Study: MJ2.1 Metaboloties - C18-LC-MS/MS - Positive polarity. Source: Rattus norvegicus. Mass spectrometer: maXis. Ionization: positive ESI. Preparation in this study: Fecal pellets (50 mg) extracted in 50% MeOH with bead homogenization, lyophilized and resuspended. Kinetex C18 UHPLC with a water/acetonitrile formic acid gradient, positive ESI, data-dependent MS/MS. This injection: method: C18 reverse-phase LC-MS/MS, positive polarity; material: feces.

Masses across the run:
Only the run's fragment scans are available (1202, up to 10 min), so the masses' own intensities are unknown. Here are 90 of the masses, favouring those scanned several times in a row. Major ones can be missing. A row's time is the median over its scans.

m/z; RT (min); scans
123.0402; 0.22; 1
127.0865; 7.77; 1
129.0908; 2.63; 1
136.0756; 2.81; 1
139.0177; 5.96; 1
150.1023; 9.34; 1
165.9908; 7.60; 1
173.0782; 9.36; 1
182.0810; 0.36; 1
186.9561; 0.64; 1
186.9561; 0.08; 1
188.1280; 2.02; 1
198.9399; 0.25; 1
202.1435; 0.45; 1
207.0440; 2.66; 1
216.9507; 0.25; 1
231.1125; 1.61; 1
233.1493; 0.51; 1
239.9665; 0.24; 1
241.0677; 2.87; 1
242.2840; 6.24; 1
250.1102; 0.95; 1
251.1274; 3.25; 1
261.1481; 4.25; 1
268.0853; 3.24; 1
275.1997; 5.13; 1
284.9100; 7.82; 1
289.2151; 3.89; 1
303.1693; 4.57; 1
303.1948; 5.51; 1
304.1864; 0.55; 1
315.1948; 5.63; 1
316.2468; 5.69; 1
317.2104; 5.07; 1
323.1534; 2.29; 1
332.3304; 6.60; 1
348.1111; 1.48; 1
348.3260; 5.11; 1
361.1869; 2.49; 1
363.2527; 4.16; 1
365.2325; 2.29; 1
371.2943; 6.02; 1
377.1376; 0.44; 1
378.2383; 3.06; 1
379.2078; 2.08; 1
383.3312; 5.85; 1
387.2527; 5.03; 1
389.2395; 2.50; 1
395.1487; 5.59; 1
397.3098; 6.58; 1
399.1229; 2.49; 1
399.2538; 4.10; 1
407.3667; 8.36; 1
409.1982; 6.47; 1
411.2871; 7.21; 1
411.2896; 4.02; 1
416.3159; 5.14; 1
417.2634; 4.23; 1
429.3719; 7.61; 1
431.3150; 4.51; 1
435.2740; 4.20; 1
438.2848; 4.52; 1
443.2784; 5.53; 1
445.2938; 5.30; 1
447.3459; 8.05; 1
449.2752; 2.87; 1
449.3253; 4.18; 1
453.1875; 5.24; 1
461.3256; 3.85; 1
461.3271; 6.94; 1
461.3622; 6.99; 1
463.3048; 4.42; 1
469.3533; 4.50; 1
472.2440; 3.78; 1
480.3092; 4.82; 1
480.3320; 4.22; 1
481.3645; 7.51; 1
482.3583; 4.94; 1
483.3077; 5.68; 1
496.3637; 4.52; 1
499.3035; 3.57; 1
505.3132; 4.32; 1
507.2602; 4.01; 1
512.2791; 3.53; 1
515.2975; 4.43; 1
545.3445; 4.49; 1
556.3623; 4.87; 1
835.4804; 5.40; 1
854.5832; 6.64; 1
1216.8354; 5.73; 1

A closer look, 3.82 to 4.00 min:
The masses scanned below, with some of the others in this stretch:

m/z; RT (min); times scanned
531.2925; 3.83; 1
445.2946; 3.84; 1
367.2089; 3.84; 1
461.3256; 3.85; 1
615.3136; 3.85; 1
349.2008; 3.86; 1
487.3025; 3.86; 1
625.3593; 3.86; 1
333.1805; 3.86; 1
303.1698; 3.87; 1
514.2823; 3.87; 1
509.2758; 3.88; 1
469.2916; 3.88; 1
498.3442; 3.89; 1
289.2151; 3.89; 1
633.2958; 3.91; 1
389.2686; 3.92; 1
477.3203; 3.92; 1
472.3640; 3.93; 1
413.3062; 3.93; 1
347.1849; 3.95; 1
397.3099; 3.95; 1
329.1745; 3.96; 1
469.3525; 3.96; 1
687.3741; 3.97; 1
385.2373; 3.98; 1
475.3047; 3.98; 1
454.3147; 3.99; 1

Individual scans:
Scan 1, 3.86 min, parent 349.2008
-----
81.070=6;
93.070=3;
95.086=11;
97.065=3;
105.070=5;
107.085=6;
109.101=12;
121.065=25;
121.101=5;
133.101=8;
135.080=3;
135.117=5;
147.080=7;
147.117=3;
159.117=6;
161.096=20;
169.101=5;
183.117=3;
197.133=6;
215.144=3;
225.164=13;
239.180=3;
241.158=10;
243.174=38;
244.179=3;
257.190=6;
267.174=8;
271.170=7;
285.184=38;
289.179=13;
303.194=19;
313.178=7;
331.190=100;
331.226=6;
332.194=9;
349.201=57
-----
Ion C20H29O5+, likely [M+H]+ of C20H28O5; structure open.
Assigned peaks:
81.070 = C6H9+
95.086 = C7H11+
105.070 = C8H9+
107.085 = C8H11+
109.101 = C8H13+
121.065 = C8H9O+
121.101 = C9H13+
133.101 = C10H13+
135.117 = C10H15+
147.080 = C10H11O+
159.117 = C12H15+
161.096 = C11H13O+
169.101 = C13H13+
197.133 = C15H17+
225.164 = C17H21+
241.158 = C17H21O+
243.174 = C17H23O+
257.190 = C18H25O+
267.174 = C19H23O+
271.170 = C18H23O2+
285.184 = C19H25O2+
289.179 = C18H25O3+
331.190 = C20H27O4+
349.201 = precursor

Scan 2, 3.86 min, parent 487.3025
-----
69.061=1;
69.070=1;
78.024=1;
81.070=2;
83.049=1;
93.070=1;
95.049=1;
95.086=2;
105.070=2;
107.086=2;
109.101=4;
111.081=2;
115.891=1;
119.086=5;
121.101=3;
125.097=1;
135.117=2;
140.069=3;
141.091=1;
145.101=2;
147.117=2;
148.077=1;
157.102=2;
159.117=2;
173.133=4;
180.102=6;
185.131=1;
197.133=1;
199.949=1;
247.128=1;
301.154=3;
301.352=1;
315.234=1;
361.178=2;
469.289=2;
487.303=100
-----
Ion formula probably C27H44NaO6+.
Ranked candidates for C27H44O6 [M+Na]+:
26% Ecdysone, CC(C(O)CCC(C)(C)O)C1CCC2(O)C3=CC(=O)C4CC(O)C(O)CC4(C)C3CCC12C
74% other
Assigned peaks:
69.070 = C5H9+
81.070 = C6H9+
83.049 = C5H7O+
93.070 = C7H9+
95.049 = C6H7O+
95.086 = C7H11+
105.070 = C8H9+
107.086 = C8H11+
109.101 = C8H13+
111.081 = C7H11O+
119.086 = C9H11+
121.101 = C9H13+
135.117 = C10H15+
141.091 = C8H13O2+
145.101 = C11H13+
147.117 = C11H15+
159.117 = C12H15+
173.133 = C13H17+
197.133 = C15H17+
487.303 = precursor

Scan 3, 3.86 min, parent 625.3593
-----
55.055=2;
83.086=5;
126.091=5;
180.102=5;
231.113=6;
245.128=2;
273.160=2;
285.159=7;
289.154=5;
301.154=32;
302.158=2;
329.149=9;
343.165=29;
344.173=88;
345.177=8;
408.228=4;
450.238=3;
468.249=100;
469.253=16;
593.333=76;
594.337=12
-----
Ion C34H49N4O7+, likely [M+H]+ of C34H48N4O7; structure open. Likely class: Tetrapyrroles and derivatives.
Assigned peaks:
83.086 = C6H11+
126.091 = C7H12NO+
180.102 = C10H14NO2+
231.113 = C13H15N2O2+
285.159 = C17H21N2O2+
289.154 = C16H21N2O3+
301.154 = C17H21N2O3+
329.149 = C18H21N2O4+
343.165 = C19H23N2O4+
344.173 = C19H24N2O4+•
468.249 = C26H34N3O5+
593.333 = C33H45N4O6+

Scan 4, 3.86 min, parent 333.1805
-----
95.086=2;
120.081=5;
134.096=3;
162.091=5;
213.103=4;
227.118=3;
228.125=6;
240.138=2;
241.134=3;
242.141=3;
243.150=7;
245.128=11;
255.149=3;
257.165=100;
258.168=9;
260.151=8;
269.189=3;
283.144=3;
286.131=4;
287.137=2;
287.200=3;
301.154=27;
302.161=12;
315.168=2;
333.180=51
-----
Ion C18H25N2O4+, likely [M+H]+ of C18H24N2O4; structure open.
Assigned peaks:
120.081 = C8H10N+
162.091 = C10H12NO+
243.150 = C15H19N2O+
245.128 = C14H17N2O2+
257.165 = C16H21N2O+
301.154 = C17H21N2O3+
333.180 = precursor

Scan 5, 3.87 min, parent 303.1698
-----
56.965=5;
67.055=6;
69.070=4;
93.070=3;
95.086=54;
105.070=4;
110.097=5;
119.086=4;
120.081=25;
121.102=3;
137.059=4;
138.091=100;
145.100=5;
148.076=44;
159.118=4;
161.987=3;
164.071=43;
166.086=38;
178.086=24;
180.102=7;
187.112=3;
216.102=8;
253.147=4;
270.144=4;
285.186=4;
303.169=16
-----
Ion formula probably C17H23N2O3+. The call may need more than this one scan.
Ranked candidates for C17H22N2O3 [M+H]+:
11% CCC1=C(C)C(=O)NC1=Cc1[nH]c(C)c(CCC(=O)O)c1C
4% C=CC1=C(C)C(Cc2[nH]cc(CCC(=O)OC)c2C)NC1=O
85% other
Assigned peaks:
67.055 = C5H7+
95.086 = C7H11+
110.097 = C7H12N+
120.081 = C8H10N+
137.059 = C8H9O2+
138.091 = C8H12NO+
145.100 = C11H13+
148.076 = C9H10NO+
164.071 = C9H10NO2+
166.086 = C9H12NO2+
178.086 = C10H12NO2+
180.102 = C10H14NO2+
216.102 = C13H14NO2+
303.169 = precursor

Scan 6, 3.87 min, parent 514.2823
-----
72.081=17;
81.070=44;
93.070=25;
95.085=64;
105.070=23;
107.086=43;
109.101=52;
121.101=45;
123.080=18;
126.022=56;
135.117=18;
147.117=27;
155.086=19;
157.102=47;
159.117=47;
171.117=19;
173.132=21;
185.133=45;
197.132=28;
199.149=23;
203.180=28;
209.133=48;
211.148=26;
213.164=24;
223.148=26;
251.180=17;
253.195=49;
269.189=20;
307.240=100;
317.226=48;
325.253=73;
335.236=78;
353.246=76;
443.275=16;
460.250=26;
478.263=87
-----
Ion C26H44NO7S+, likely [M+H]+ of C26H43NO7S; structure open. Likely class: Steroids and steroid derivatives.
Ranked candidates for C26H43NO7S [M+H]+:
20% CC(=CCC(=O)NCCS(=O)(=O)O)C1CCC2C3C(O)C(O)C4CC(O)CCC4(C)C3CCC12C (in silico)
3% CC(C=CC(=O)NCCS(=O)(=O)O)C1CCC2C3C(O)CC4CC(O)CCC4(C)C3CC(O)C12C (in silico)
77% other
Assigned peaks:
72.081 = C4H10N+
81.070 = C6H9+
93.070 = C7H9+
95.085 = C7H11+
105.070 = C8H9+
107.086 = C8H11+
109.101 = C8H13+
121.101 = C9H13+
123.080 = C8H11O+
126.022 = C2H8NO3S+
135.117 = C10H15+
147.117 = C11H15+
155.086 = C12H11+
157.102 = C12H13+
159.117 = C12H15+
171.117 = C13H15+
173.132 = C13H17+
185.133 = C14H17+
197.132 = C15H17+
199.149 = C15H19+
203.180 = C15H23+
209.133 = C16H17+
211.148 = C16H19+
213.164 = C16H21+
223.148 = C17H19+
251.180 = C19H23+
253.195 = C19H25+
269.189 = C19H25O+
317.226 = C24H29+
325.253 = C23H33O+
335.236 = C24H31O+
353.246 = C24H33O2+
460.250 = C26H38NO4S+
478.263 = C26H40NO5S+

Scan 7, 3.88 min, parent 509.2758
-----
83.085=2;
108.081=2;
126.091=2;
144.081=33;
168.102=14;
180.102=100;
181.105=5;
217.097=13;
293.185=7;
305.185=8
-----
Ion formula probably C28H37N4O5+. This ion alone may not settle the call.
Assigned peaks:
144.081 = C10H10N+
168.102 = C9H14NO2+
180.102 = C10H14NO2+
217.097 = C12H13N2O2+
293.185 = C16H25N2O3+
305.185 = C17H25N2O3+

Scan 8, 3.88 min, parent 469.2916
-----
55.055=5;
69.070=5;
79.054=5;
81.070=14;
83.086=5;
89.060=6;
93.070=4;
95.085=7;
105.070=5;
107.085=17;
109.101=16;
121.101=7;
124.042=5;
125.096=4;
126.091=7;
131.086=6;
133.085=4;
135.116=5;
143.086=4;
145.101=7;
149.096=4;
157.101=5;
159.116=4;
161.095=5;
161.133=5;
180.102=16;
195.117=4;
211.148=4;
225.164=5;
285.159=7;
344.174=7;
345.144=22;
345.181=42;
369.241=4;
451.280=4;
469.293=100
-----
Ion formula C27H42NaO5+; adduct and structure open. This ion alone may not settle the call.
Assigned peaks:
55.055 = C4H7+
69.070 = C5H9+
79.054 = C6H7+
81.070 = C6H9+
83.086 = C6H11+
93.070 = C7H9+
95.085 = C7H11+
105.070 = C8H9+
107.085 = C8H11+
109.101 = C8H13+
121.101 = C9H13+
125.096 = C8H13O+
131.086 = C10H11+
135.116 = C10H15+
143.086 = C11H11+
145.101 = C11H13+
149.096 = C10H13O+
157.101 = C12H13+
159.116 = C12H15+
161.095 = C11H13O+
161.133 = C12H17+
195.117 = C15H15+
211.148 = C16H19+
225.164 = C17H21+
369.241 = C22H34NaO3+
469.293 = precursor

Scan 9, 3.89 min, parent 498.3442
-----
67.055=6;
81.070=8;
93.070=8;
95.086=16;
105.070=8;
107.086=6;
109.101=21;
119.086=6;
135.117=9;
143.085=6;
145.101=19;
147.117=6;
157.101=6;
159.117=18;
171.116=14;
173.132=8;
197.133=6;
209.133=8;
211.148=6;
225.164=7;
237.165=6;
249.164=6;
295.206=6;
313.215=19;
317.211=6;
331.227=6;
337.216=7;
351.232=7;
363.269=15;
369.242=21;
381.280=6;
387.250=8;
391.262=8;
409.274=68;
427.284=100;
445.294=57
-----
Ion C27H48NO7+, likely [M+NH4]+ of C27H44O7; structure open.
Ranked candidates for C27H44O7 [M+NH4]+:
27% Ecdysterone, CC(C)(O)CCC(O)C(C)(O)C1CCC2(O)C3=CC(=O)C4CC(O)C(O)CC4(C)C3CCC12C
73% other
Assigned peaks:
67.055 = C5H7+
81.070 = C6H9+
93.070 = C7H9+
95.086 = C7H11+
105.070 = C8H9+
107.086 = C8H11+
109.101 = C8H13+
119.086 = C9H11+
135.117 = C10H15+
143.085 = C11H11+
145.101 = C11H13+
147.117 = C11H15+
157.101 = C12H13+
159.117 = C12H15+
171.116 = C13H15+
173.132 = C13H17+
197.133 = C15H17+
209.133 = C16H17+
211.148 = C16H19+
225.164 = C17H21+
249.164 = C19H21+
351.232 = C24H31O2+
363.269 = C26H35O+
369.242 = C24H33O3+
381.280 = C26H37O2+
409.274 = C27H37O3+
427.284 = C27H39O4+
445.294 = C27H41O5+

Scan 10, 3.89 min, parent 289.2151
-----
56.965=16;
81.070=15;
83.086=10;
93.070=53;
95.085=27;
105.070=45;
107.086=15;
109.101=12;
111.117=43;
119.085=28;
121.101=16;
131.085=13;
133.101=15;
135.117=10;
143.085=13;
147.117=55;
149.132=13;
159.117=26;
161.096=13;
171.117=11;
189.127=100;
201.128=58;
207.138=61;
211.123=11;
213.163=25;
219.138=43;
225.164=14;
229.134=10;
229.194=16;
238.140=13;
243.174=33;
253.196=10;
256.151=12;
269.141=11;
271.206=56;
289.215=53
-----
Ion formula C19H29O2+; adduct and structure open.
Assigned peaks:
81.070 = C6H9+
83.086 = C6H11+
93.070 = C7H9+
95.085 = C7H11+
105.070 = C8H9+
107.086 = C8H11+
109.101 = C8H13+
111.117 = C8H15+
119.085 = C9H11+
121.101 = C9H13+
131.085 = C10H11+
133.101 = C10H13+
135.117 = C10H15+
143.085 = C11H11+
147.117 = C11H15+
149.132 = C11H17+
159.117 = C12H15+
161.096 = C11H13O+
171.117 = C13H15+
189.127 = C13H17O+
201.128 = C14H17O+
207.138 = C13H19O2+
213.163 = C16H21+
219.138 = C14H19O2+
225.164 = C17H21+
229.194 = C17H25+
243.174 = C17H23O+
253.196 = C19H25+
271.206 = C19H27O+
289.215 = precursor

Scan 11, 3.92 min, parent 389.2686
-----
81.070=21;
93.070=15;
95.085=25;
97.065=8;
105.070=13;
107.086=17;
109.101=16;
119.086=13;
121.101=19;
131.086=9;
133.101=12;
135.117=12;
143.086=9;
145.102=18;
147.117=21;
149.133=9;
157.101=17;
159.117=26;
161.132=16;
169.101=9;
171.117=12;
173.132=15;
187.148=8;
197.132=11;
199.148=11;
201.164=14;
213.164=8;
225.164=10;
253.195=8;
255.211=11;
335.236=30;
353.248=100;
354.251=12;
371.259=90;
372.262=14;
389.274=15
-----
Ion C24H37O4+, likely [M+H-2H2O]+ of C24H40O6; structure open. Likely class: Steroids and steroid derivatives.
Ranked candidates:
11% 3beta,7alpha,12alpha-Trihydroxychol-5-en-24-oic Acid, CC(CCC(=O)O)C1CCC2C3C(O)C=C4CC(O)CCC4(C)C3CC(O)C12C as [M+H-H2O]+
5% CC(CCC(=O)O)C1CCC2C3C(O)C(O)C4CC(O)CCC4(C)C3CC(O)C12C as [M+H-2H2O]+
4% CC(CCC(=O)O)C1CCC2C3C(=O)C(O)C4CC(O)CCC4(C)C3CCC12C as [M+H-H2O]+
80% other
Assigned peaks:
81.070 = C6H9+
93.070 = C7H9+
95.085 = C7H11+
97.065 = C6H9O+
105.070 = C8H9+
107.086 = C8H11+
109.101 = C8H13+
119.086 = C9H11+
121.101 = C9H13+
131.086 = C10H11+
133.101 = C10H13+
135.117 = C10H15+
143.086 = C11H11+
145.102 = C11H13+
147.117 = C11H15+
149.133 = C11H17+
157.101 = C12H13+
159.117 = C12H15+
161.132 = C12H17+
169.101 = C13H13+
171.117 = C13H15+
173.132 = C13H17+
187.148 = C14H19+
197.132 = C15H17+
199.148 = C15H19+
201.164 = C15H21+
213.164 = C16H21+
225.164 = C17H21+
253.195 = C19H25+
255.211 = C19H27+
335.236 = C24H31O+
353.248 = C24H33O2+
371.259 = C24H35O3+

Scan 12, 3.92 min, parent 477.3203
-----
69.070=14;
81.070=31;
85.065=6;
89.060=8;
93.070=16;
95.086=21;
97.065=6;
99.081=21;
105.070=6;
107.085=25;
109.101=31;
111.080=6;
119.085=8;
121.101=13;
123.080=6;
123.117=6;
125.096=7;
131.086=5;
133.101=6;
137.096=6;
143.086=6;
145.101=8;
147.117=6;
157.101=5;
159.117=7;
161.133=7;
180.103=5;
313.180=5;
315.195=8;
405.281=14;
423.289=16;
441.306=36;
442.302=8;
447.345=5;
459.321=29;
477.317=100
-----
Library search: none. No confident formula. Neutral losses: 3 H2O to 423.289. Low-mass fragments fit 161.133 C12H17+, 159.117 C12H15+, 157.101 C12H13+, 147.117 C11H15+, 145.101 C11H13+, 143.086 C11H11+, 137.096 C9H13O+, 133.101 C10H13+, 131.086 C10H11+, 125.096 C8H13O+, 123.117 C9H15+, 123.080 C8H11O+, 121.101 C9H13+, 119.085 C9H11+, 109.101 C8H13+, 107.085 C8H11+, 105.070 C8H9+, 99.081 C6H11O+, 97.065 C6H9O+, 95.086 C7H11+, 93.070 C7H9+, 89.060 C4H9O2+, 85.065 C5H9O+, 81.070 C6H9+, 69.070 C5H9+.

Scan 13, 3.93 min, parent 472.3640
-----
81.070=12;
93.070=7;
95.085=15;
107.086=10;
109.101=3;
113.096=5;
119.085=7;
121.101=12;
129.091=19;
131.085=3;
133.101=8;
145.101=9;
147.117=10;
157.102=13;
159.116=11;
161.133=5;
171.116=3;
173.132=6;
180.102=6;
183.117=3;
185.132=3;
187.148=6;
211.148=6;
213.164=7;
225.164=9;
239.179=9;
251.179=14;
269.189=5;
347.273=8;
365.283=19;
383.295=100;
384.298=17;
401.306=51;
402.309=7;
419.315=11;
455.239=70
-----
Ion C26H50NO6+, likely [M+NH4]+ of C26H46O6; structure open. Likely class: Steroids and steroid derivatives.
Assigned peaks:
81.070 = C6H9+
93.070 = C7H9+
95.085 = C7H11+
107.086 = C8H11+
113.096 = C7H13O+
119.085 = C9H11+
121.101 = C9H13+
129.091 = C7H13O2+
133.101 = C10H13+
145.101 = C11H13+
147.117 = C11H15+
157.102 = C12H13+
159.116 = C12H15+
161.133 = C12H17+
173.132 = C13H17+
180.102 = C10H14NO2+
187.148 = C14H19+
211.148 = C16H19+
213.164 = C16H21+
225.164 = C17H21+
239.179 = C18H23+
251.179 = C19H23+
383.295 = C26H39O2+
401.306 = C26H41O3+
419.315 = C26H43O4+

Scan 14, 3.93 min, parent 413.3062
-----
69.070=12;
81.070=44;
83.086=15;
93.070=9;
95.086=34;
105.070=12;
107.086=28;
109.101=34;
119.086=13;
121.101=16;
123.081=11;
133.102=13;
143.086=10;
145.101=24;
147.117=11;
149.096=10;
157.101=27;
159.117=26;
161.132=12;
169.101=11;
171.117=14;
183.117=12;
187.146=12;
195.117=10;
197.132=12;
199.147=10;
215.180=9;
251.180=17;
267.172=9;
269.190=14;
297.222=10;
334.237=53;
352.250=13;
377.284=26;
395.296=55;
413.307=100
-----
Ion C27H41O3+, likely [M+H]+ of C27H40O3; structure open. A better scan would help confirm this.
Ranked candidates for C27H40O3 [M+H]+:
33% Calcipotriol, C=C1C(=CC=C2CCCC3(C)C2CCC3C(C)C=CC(O)C2CC2)CC(O)CC1O
3% C=C(CCC(C)C1CCC2C3=C(CC4CC421)C1(C)CCC(O)CC1C(=O)O3)C(C)C
64% other
Assigned peaks:
69.070 = C5H9+
81.070 = C6H9+
83.086 = C6H11+
93.070 = C7H9+
95.086 = C7H11+
105.070 = C8H9+
107.086 = C8H11+
109.101 = C8H13+
119.086 = C9H11+
121.101 = C9H13+
123.081 = C8H11O+
133.102 = C10H13+
143.086 = C11H11+
145.101 = C11H13+
147.117 = C11H15+
149.096 = C10H13O+
157.101 = C12H13+
159.117 = C12H15+
161.132 = C12H17+
169.101 = C13H13+
171.117 = C13H15+
183.117 = C14H15+
195.117 = C15H15+
197.132 = C15H17+
199.147 = C15H19+
215.180 = C16H23+
251.180 = C19H23+
269.190 = C19H25O+
297.222 = C21H29O+
377.284 = C27H37O+
413.307 = precursor

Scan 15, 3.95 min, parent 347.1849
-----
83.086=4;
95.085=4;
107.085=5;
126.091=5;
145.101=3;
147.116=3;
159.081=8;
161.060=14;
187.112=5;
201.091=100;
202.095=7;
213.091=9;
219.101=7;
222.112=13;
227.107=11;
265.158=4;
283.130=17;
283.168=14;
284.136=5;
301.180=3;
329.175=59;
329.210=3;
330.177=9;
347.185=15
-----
Ion formula C20H27O5+; adduct and structure open. Likely class: Prenol lipids.
Assigned peaks:
107.085 = C8H11+
159.081 = C11H11O+
161.060 = C10H9O2+
187.112 = C13H15O+
201.091 = C13H13O2+
213.091 = C14H13O2+
219.101 = C13H15O3+
227.107 = C15H15O2+
283.168 = C19H23O2+
329.175 = C20H25O4+
347.185 = precursor

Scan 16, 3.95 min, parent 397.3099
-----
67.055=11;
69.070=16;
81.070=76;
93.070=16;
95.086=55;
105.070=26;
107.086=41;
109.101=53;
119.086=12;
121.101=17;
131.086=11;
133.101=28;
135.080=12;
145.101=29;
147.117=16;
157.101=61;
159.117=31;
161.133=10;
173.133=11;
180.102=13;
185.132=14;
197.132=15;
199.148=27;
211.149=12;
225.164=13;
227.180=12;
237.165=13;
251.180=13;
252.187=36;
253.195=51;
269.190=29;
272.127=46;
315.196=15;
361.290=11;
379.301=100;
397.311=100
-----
Ion formula C27H41O2+; adduct and structure open. Likely class: Steroids and steroid derivatives.
Assigned peaks:
67.055 = C5H7+
69.070 = C5H9+
81.070 = C6H9+
93.070 = C7H9+
95.086 = C7H11+
105.070 = C8H9+
107.086 = C8H11+
109.101 = C8H13+
119.086 = C9H11+
121.101 = C9H13+
131.086 = C10H11+
133.101 = C10H13+
135.080 = C9H11O+
145.101 = C11H13+
147.117 = C11H15+
157.101 = C12H13+
159.117 = C12H15+
161.133 = C12H17+
173.133 = C13H17+
185.132 = C14H17+
197.132 = C15H17+
199.148 = C15H19+
211.149 = C16H19+
225.164 = C17H21+
227.180 = C17H23+
251.180 = C19H23+
252.187 = C19H24+•
253.195 = C19H25+
269.190 = C19H25O+
361.290 = C27H37+
397.311 = precursor

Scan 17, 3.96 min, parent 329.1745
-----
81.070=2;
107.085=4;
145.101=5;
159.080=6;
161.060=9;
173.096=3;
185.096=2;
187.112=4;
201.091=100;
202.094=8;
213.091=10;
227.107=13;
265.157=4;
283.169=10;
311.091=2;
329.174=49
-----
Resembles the [M+H]+ spectrum of 1,4a-dimethyl-9-oxo-7-propan-2-yl-3,4,10,10a-tetrahydro-2H-phenanthrene-1-carboxylic acid (CC(C)c1ccc2c(c1)C(=O)CC1C(C)(C(=O)O)CCCC21C, m/z 315.1955); the precursor differs by +O -H2. That gives C20H24O4 ([M+H]+). Reads as CH2 oxidized to a carbonyl. Treat the relationship as a lead only.
Assigned peaks:
107.085 = C8H11+
161.060 = C10H9O2+
173.096 = C12H13O+
187.112 = C13H15O+
201.091 = C13H13O2+
213.091 = C14H13O2+
227.107 = C15H15O2+
283.169 = C19H23O2+
329.174 = precursor

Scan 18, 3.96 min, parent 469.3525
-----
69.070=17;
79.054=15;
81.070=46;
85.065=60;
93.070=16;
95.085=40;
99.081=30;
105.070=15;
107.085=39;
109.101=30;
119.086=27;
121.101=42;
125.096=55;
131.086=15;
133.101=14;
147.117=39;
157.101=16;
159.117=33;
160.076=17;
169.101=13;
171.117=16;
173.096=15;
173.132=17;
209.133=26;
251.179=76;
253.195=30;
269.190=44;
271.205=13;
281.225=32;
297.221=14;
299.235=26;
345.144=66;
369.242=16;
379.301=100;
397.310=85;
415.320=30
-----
Ion formula probably C27H49O6+. This ion alone may not settle the call.
Assigned peaks:
69.070 = C5H9+
79.054 = C6H7+
81.070 = C6H9+
85.065 = C5H9O+
93.070 = C7H9+
95.085 = C7H11+
99.081 = C6H11O+
105.070 = C8H9+
107.085 = C8H11+
109.101 = C8H13+
119.086 = C9H11+
121.101 = C9H13+
125.096 = C8H13O+
131.086 = C10H11+
133.101 = C10H13+
147.117 = C11H15+
157.101 = C12H13+
159.117 = C12H15+
169.101 = C13H13+
171.117 = C13H15+
173.096 = C12H13O+
173.132 = C13H17+
209.133 = C16H17+
251.179 = C19H23+
253.195 = C19H25+
379.301 = C27H39O+
397.310 = C27H41O2+
415.320 = C27H43O3+

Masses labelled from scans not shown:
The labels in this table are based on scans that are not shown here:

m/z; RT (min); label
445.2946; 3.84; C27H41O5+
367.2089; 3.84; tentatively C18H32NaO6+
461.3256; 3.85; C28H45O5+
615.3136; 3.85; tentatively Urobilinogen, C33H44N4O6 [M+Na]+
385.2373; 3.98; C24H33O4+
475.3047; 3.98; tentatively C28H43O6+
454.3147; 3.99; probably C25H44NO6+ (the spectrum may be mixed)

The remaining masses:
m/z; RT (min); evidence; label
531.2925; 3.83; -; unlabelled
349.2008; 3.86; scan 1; probably C20H28O5 [M+H]+
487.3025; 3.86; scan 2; tentatively C27H44NaO6+
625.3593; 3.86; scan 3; probably C34H48N4O7 [M+H]+
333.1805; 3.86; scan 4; probably C18H24N2O4 [M+H]+
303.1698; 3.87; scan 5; tentatively C17H23N2O3+
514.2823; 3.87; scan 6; probably C26H43NO7S [M+H]+
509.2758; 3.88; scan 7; tentatively C28H37N4O5+
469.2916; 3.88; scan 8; probably C27H42NaO5+
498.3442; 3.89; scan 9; probably C27H44O7 [M+NH4]+
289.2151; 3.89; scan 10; C19H29O2+
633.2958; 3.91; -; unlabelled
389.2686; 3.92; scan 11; probably C24H40O6 [M+H-2H2O]+
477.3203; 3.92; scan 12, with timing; probably [M+Na]+ of the molecule that gives 472.3640 (C26H46O6)
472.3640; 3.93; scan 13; probably C26H46O6 [M+NH4]+
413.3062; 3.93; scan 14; probably C27H40O3 [M+H]+
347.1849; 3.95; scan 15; C20H27O5+
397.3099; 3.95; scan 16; C27H41O2+
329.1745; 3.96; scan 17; probably C20H24O4 [M+H]+
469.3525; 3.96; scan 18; tentatively C27H49O6+
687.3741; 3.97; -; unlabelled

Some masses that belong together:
- At 3.93 min, 2 masses probably come from one molecule, C26H46O6: 472.3640 [M+NH4]+ and 477.3203 [M+Na]+.